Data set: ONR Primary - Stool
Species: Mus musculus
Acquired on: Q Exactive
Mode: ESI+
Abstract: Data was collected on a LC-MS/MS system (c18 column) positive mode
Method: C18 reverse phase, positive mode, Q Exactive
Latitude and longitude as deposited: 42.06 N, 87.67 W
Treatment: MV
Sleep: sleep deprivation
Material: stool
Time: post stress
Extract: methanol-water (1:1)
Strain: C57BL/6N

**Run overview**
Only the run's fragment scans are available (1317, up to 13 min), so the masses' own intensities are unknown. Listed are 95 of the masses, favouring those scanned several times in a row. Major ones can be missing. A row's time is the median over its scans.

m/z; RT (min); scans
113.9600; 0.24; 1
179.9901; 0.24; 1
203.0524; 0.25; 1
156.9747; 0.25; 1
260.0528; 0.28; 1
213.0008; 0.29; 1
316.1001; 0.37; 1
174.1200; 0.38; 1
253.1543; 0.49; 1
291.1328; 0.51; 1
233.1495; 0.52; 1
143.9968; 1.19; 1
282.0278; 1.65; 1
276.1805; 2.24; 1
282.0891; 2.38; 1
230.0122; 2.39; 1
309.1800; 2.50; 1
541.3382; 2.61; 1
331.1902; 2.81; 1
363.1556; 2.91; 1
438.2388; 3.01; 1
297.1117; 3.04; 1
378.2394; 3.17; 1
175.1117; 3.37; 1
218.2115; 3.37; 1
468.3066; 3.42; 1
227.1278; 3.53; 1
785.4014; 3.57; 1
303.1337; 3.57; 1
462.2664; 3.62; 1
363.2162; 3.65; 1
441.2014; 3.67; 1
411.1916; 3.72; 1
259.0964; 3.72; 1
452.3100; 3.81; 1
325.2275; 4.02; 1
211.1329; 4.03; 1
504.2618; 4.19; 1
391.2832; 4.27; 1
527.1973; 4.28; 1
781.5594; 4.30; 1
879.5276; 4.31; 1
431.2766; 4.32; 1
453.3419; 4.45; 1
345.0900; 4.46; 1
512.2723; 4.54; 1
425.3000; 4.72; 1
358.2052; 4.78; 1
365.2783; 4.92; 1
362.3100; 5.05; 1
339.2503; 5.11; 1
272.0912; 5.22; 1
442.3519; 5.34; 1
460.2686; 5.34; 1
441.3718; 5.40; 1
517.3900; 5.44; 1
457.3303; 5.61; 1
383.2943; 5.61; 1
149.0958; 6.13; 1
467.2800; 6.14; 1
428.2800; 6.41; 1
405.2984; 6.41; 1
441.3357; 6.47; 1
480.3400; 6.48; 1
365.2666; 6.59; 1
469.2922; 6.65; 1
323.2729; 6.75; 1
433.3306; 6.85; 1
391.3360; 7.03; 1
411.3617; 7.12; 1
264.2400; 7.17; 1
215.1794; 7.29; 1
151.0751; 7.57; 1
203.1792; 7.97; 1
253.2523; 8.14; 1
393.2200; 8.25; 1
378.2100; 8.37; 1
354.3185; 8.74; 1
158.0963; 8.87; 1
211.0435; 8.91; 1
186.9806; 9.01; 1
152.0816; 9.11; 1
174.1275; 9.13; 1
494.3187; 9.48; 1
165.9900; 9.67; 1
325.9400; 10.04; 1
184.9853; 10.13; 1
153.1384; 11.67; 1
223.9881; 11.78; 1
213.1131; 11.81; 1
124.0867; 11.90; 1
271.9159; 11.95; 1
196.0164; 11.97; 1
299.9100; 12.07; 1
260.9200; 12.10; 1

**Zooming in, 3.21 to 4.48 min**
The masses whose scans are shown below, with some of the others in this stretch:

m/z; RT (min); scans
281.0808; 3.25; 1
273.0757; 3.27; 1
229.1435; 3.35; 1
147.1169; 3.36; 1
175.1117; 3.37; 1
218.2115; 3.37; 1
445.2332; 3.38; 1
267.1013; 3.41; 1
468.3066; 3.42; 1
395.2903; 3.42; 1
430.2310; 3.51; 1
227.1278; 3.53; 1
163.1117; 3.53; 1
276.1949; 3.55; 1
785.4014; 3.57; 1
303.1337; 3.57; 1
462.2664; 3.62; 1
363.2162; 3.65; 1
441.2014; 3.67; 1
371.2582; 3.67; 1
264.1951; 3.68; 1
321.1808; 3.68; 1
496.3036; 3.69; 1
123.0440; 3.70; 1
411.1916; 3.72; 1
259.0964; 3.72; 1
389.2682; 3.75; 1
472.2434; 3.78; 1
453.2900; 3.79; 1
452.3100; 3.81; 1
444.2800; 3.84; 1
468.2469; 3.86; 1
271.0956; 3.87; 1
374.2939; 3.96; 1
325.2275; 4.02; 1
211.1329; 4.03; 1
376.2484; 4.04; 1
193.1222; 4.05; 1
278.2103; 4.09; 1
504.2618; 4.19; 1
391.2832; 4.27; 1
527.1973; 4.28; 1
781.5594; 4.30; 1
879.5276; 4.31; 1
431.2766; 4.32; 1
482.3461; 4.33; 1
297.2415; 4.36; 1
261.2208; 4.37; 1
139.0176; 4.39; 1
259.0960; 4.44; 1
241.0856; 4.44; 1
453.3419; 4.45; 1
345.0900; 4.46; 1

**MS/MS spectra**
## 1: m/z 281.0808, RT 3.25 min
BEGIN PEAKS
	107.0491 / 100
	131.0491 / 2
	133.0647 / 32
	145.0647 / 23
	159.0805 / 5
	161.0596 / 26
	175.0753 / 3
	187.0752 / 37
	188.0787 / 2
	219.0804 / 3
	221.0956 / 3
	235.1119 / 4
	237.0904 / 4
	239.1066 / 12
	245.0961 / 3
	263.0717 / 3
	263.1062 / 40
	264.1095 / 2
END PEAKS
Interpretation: Peaks explained: 161.0596 C10H9O2+, 133.0647 C9H9O+, 107.0491 C7H7O+. The ion is C17H13O4+.

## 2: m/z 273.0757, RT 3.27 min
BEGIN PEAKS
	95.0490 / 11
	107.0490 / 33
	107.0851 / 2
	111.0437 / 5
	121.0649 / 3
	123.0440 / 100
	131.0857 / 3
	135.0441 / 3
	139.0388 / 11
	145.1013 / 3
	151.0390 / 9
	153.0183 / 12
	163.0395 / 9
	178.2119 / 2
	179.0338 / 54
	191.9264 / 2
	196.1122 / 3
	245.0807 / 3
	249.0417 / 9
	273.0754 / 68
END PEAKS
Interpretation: Peaks explained: 179.0338 C9H7O4+, 123.0440 C7H7O2+. Tentatively BIDD:ER0071, O=C1c2c(O)cc(O)cc2OCC1c1ccc(O)cc1 or a related isomer (C15H12O5, [M+H]+). Likely class: Isoflavonoids.
Chance of each structure for C15H12O5 [M+H]+:
BIDD:ER0071, O=C1c2c(O)cc(O)cc2OCC1c1ccc(O)cc1, p=0.31
6-Hydroxydihydrodaidzein, O=C1c2cc(O)c(O)cc2OCC1c1ccc(O)cc1, p=0.18
8-Hydroxydihydrodaidzein, O=C1c2ccc(O)c(O)c2OCC1c1ccc(O)cc1, p=0.05
7,8-dihydroxy-3-(4-hydroxyphenyl)-3,4-dihydrochromen-2-one, O=C1Oc2c(ccc(O)c2O)CC1c1ccc(O)cc1, p=0.04
not listed, p=0.42

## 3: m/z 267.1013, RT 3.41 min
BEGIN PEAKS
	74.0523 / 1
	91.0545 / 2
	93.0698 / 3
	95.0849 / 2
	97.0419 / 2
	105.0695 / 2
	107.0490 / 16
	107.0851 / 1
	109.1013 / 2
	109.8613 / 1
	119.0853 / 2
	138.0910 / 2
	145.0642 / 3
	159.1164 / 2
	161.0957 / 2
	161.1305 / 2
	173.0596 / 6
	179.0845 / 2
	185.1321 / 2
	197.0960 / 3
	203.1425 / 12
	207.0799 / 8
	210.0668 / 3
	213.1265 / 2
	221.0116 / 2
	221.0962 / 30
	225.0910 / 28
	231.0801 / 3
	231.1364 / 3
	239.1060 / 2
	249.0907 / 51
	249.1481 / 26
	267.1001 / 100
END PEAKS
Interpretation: Fragment formulas: 249.0907 C17H13O2+, 225.0910 C15H13O2+, 221.0962 C16H13O+, 107.0490 C7H7O+. The ion is C17H15O3+.

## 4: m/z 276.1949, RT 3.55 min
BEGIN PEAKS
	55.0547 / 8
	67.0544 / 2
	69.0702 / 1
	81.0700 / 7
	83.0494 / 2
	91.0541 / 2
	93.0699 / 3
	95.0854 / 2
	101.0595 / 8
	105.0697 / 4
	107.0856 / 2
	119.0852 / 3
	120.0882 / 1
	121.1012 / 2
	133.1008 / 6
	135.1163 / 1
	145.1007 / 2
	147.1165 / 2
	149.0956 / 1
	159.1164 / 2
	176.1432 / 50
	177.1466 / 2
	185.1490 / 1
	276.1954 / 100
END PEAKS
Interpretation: Assigned ions: 176.1432 C12H18N+, 101.0595 C5H9O2+. The ion is C17H26NO2+.

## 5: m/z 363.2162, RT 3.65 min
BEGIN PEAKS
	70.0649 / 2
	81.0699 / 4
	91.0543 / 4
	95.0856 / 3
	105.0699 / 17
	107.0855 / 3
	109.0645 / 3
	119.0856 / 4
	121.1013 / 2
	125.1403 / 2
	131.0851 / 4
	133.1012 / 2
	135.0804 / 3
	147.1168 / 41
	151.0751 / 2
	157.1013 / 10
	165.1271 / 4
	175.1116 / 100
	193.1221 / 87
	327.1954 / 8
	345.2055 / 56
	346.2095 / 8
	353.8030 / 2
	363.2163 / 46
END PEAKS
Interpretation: Fragment formulas: 345.2055 C21H29O4+, 193.1221 C12H17O2+, 175.1116 C12H15O+. The ion is C21H31O5+.

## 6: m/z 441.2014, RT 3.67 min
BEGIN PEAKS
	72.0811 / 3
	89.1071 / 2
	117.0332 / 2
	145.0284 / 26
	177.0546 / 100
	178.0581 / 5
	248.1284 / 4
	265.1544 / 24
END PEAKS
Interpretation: Fragments: 177.0546 C10H9O3+, 145.0284 C9H5O2+. [M+H]+, C24H28N2O6, c1cc(O)c(OC)cc1C=CC(=O)NCCCCNC(=O)C=Cc1ccc(O)c(OC)c1, Diferuloyl putrescine [level 2]. Class: Benzenoids / Phenols.

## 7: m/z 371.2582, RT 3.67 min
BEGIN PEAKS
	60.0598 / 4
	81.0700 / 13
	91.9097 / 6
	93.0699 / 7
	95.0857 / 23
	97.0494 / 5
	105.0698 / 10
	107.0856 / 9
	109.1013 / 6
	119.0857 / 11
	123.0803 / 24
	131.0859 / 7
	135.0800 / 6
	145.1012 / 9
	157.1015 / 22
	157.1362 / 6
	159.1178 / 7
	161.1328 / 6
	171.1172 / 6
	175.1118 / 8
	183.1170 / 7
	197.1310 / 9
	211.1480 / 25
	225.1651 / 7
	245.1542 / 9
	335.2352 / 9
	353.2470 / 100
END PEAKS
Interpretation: Fragments: 353.2470 C24H33O2+, 211.1480 C16H19+, 157.1015 C12H13+, 123.0803 C8H11O+, 95.0857 C7H11+, 81.0700 C6H9+. C24H35O3+; most likely C24H38O5 as [M+H-2H2O]+. No structure assigned. Likely class: Steroids and steroid derivatives.
Chance of each structure for C24H38O5 [M+H-2H2O]+:
CC(CCC(=O)O)C1CCC2C3C(=CC(O)C12C)C1(C)CCC(O)CC1CC3O, p=0.12
CC(CCC(=O)O)C1CCC2C3C(=O)C(O)C4CC(O)CCC4(C)C3CCC12C, p=0.10
CC(CCC(=O)O)C1CCC2C3C(O)C=C4CC(O)CCC4(C)C3C(O)CC12C, p=0.03
not listed, p=0.75

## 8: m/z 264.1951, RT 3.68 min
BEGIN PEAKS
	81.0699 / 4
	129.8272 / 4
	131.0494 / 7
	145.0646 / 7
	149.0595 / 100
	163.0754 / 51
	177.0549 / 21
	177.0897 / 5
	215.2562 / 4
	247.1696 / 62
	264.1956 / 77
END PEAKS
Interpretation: Fragment formulas: 247.1696 C16H23O2+, 149.0595 C9H9O2+. The ion is C16H26NO2+.

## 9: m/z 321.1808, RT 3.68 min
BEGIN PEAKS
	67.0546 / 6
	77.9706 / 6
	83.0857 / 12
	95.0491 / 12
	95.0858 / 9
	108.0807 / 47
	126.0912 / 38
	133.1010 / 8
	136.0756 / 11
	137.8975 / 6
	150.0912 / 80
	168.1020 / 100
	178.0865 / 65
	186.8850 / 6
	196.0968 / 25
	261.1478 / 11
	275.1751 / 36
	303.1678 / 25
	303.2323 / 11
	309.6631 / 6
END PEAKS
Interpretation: Assigned ions: 178.0865 C10H12NO2+, 168.1020 C9H14NO2+, 150.0912 C9H12NO+. C17H25N2O4+; most likely C17H24N2O4 as [M+H]+. No structure assigned.

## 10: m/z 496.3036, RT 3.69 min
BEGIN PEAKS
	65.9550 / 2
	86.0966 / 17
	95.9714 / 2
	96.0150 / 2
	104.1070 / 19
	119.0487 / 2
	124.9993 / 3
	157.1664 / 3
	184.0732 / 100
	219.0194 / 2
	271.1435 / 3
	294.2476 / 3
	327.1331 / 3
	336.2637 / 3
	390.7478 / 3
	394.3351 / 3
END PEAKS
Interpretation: Assigned product ions: 184.0732 C5H15NO4P+, 104.1070 C5H14NO+, 86.0966 C5H12N+. Lipid PC 15:0 (C23H46NO8P, [M+H]+); chains and positions are not fixed.

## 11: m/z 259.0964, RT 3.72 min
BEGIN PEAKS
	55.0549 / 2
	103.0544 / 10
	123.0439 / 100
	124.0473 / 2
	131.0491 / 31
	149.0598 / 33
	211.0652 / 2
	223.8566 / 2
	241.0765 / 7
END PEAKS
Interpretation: Peaks explained: 149.0598 C9H9O2+, 123.0439 C7H7O2+. The ion is C15H15O4+.

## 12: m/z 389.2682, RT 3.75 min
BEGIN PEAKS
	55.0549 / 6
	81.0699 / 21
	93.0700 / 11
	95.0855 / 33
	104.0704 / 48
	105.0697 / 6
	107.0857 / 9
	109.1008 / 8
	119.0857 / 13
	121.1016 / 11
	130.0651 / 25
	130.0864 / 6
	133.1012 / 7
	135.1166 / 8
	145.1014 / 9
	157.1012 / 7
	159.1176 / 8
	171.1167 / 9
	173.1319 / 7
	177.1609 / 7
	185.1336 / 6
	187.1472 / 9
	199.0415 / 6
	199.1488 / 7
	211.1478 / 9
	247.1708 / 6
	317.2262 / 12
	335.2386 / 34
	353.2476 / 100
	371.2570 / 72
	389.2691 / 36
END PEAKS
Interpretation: Elutes with scan 7, and together they fit one molecule, C24H38O5, as [M+H-2H2O]+ there and [M+H-H2O]+ here. So this ion is probably C24H37O4+.

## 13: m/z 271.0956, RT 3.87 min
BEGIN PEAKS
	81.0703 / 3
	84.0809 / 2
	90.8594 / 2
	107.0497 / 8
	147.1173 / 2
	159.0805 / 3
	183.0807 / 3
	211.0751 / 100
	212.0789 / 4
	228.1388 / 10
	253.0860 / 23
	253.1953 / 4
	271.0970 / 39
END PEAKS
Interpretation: Assigned ions: 253.0860 C16H13O3+, 211.0751 C14H11O2+, 107.0497 C7H7O+. The ion is C16H15O4+.

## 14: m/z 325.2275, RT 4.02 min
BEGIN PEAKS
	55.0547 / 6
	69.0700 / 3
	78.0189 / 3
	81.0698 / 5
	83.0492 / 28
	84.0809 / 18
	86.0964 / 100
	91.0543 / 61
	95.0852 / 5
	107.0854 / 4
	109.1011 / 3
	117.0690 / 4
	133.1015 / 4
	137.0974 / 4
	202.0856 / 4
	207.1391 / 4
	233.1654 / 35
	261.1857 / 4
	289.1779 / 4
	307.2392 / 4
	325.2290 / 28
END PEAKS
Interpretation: Fragment formulas: 233.1654 C14H21N2O+, 91.0543 C7H7+, 86.0964 C5H12N+. Likely Denatonium, CC[N+](CC)(CC(=O)Nc1c(C)cccc1C)Cc1ccccc1 (C21H29N2O, [M]+). Likely class: Carboxylic acids and derivatives.
Chance of each structure for C21H29N2O [M]+:
Denatonium, CC[N+](CC)(CC(=O)Nc1c(C)cccc1C)Cc1ccccc1, p=0.87
not listed, p=0.13

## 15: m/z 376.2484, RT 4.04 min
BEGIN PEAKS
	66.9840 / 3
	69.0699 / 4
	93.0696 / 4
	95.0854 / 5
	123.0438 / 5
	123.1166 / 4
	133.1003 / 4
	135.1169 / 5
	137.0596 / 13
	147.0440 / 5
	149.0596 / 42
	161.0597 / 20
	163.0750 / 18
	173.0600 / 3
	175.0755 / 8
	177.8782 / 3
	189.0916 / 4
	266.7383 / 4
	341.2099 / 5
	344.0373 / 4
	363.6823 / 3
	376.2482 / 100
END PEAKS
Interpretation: Fragments: 161.0597 C10H9O2+, 149.0596 C9H9O2+. Best ion formula, uncertain: C22H34NO4+.

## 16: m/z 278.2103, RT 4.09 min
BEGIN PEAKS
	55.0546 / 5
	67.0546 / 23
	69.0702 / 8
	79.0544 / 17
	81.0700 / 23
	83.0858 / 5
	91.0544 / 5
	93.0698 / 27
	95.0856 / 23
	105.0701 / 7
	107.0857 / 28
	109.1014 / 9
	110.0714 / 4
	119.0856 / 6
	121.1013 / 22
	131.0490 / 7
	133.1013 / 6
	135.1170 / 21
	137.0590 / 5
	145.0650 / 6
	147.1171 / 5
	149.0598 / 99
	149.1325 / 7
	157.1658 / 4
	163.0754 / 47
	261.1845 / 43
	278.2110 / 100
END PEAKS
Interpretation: Assigned product ions: 163.0754 C10H11O2+, 149.0598 C9H9O2+. The ion is C17H28NO2+.

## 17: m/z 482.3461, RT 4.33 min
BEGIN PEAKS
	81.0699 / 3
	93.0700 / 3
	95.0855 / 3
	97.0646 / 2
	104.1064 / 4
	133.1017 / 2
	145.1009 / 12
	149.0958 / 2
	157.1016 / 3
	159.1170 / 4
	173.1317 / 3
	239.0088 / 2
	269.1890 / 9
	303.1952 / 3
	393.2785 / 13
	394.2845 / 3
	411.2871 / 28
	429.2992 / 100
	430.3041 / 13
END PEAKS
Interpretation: Assigned ions: 429.2992 C27H41O4+, 411.2871 C27H39O3+. C27H48NO6+; most likely C27H44O6 as [M+NH4]+. No structure assigned. Likely class: Steroids and steroid derivatives.
Chance of each structure for C27H44O6 [M+NH4]+:
Ecdysone, CC(C(O)CCC(C)(C)O)C1CCC2(O)C3=CC(=O)C4CC(O)C(O)CC4(C)C3CCC12C, p=0.13
CC(=CCCC(C)C1CCC2C3C(O)C(O)C4CC(O)CCC4(C)C3CC(O)C12C)C(=O)O, p=0.04
CC(CCCC(C)C1CCC2C3C(CCC12C)C1(C)CCC(O)(O)CC1=CC3(O)O)C(=O)O, p=0.03
not listed, p=0.80

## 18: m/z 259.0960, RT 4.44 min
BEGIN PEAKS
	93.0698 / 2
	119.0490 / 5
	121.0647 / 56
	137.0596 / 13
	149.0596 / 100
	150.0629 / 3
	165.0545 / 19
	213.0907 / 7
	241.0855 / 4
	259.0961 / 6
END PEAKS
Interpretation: Assigned ions: 165.0545 C9H9O3+, 149.0596 C9H9O2+, 137.0596 C8H9O2+, 121.0647 C8H9O+. Best structure, with high confidence: O-Desmethylangolensin, CC(C(=O)c1ccc(O)cc1O)c1ccc(O)cc1 (C15H14O4, [M+H]+). Likely class: Stilbenes.
Chance of each structure for C15H14O4 [M+H]+:
O-Desmethylangolensin, CC(C(=O)c1ccc(O)cc1O)c1ccc(O)cc1, p=0.97
not listed, p=0.03

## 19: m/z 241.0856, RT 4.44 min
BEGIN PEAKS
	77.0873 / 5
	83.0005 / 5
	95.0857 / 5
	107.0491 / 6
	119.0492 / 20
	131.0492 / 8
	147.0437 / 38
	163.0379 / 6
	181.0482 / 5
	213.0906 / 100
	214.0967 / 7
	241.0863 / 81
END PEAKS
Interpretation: Comes out with scan 18, and the two masses fit one molecule, C15H14O4, as [M+H]+ there and [M+H-H2O]+ here. The ion is then C15H13O3+.
Chance of each structure:
Phenoxodiol, Oc1ccc(C2=Cc3ccc(O)cc3OC2)cc1 as [M+H]+, p=0.23
2,2-bis(4-hydroxyphenyl)propanoic acid, CC(C(=O)O)(c1ccc(O)cc1)c1ccc(O)cc1 as [M+H-H2O]+, p=0.10
C=C(C(=O)c1ccc(O)cc1)c1ccc(O)cc1 as [M+H]+ (in silico), p=0.07
O-Desmethylangolensin, CC(C(=O)c1ccc(O)cc1O)c1ccc(O)cc1 as [M+H-H2O]+, p=0.06
not listed, p=0.54

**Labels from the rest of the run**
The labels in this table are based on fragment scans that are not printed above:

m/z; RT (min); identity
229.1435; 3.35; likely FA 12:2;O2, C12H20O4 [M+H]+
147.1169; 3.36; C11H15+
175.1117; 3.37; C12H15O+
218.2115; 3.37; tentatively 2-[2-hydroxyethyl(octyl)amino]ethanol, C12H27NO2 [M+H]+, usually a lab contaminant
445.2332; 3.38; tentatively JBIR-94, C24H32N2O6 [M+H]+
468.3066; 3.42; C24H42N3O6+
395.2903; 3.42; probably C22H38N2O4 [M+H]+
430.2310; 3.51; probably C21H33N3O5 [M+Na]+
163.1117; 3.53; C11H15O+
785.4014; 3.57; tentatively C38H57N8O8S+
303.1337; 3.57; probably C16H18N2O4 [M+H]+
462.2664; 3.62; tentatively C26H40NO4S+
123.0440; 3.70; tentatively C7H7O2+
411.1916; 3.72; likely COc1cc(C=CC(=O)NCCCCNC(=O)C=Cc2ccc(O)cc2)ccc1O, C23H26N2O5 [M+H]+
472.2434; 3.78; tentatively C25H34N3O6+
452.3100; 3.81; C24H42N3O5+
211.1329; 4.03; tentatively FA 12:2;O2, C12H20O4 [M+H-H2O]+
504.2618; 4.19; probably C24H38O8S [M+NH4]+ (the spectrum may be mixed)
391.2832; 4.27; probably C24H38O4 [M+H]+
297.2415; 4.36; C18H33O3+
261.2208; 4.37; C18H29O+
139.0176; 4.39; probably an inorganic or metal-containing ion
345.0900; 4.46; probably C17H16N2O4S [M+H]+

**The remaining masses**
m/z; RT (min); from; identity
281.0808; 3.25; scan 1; C17H13O4+
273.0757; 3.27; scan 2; tentatively BIDD:ER0071 or an isomer, C15H12O5 [M+H]+
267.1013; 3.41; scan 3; C17H15O3+
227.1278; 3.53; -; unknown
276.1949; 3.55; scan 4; C17H26NO2+
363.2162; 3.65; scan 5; C21H31O5+
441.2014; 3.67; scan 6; putatively Diferuloyl putrescine, C24H28N2O6 [M+H]+
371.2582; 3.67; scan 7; probably C24H38O5 [M+H-2H2O]+
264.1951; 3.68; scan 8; C16H26NO2+
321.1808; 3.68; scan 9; probably C17H24N2O4 [M+H]+
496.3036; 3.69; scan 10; PC 15:0, C23H46NO8P [M+H]+
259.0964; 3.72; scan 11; C15H15O4+
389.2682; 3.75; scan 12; C24H37O4+
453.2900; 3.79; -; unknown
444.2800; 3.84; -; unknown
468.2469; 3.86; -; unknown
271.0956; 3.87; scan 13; C16H15O4+
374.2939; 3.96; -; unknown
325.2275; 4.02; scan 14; likely Denatonium, C21H29N2O [M]+, usually a lab contaminant
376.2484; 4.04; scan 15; tentatively C22H34NO4+
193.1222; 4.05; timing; probably [M+H-2H2O]+ of the molecule that gives 211.1329 (tentatively FA 12:2;O2)
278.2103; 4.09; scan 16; C17H28NO2+
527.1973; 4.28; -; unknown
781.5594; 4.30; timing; probably [2M+H]+ of the molecule that gives 391.2832 (C24H38O4)
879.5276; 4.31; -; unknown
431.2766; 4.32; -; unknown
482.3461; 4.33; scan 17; probably C27H44O6 [M+NH4]+
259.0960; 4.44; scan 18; O-Desmethylangolensin, C15H14O4 [M+H]+
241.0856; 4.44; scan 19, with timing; probably [M+H-H2O]+ of the molecule that gives 259.0960 (O-Desmethylangolensin)
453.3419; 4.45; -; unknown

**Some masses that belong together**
- At 4.03 min, 2 masses probably come from one molecule, tentatively FA 12:2;O2 (C12H20O4): 211.1329 [M+H-H2O]+ and 193.1222 [M+H-2H2O]+.
- At 4.27 min, 2 masses probably come from one molecule, C24H38O4: 391.2832 [M+H]+ and 781.5594 [2M+H]+.
- At 4.44 min, 2 masses probably come from one molecule, O-Desmethylangolensin (C15H14O4): 259.0960 [M+H]+ and 241.0856 [M+H-H2O]+.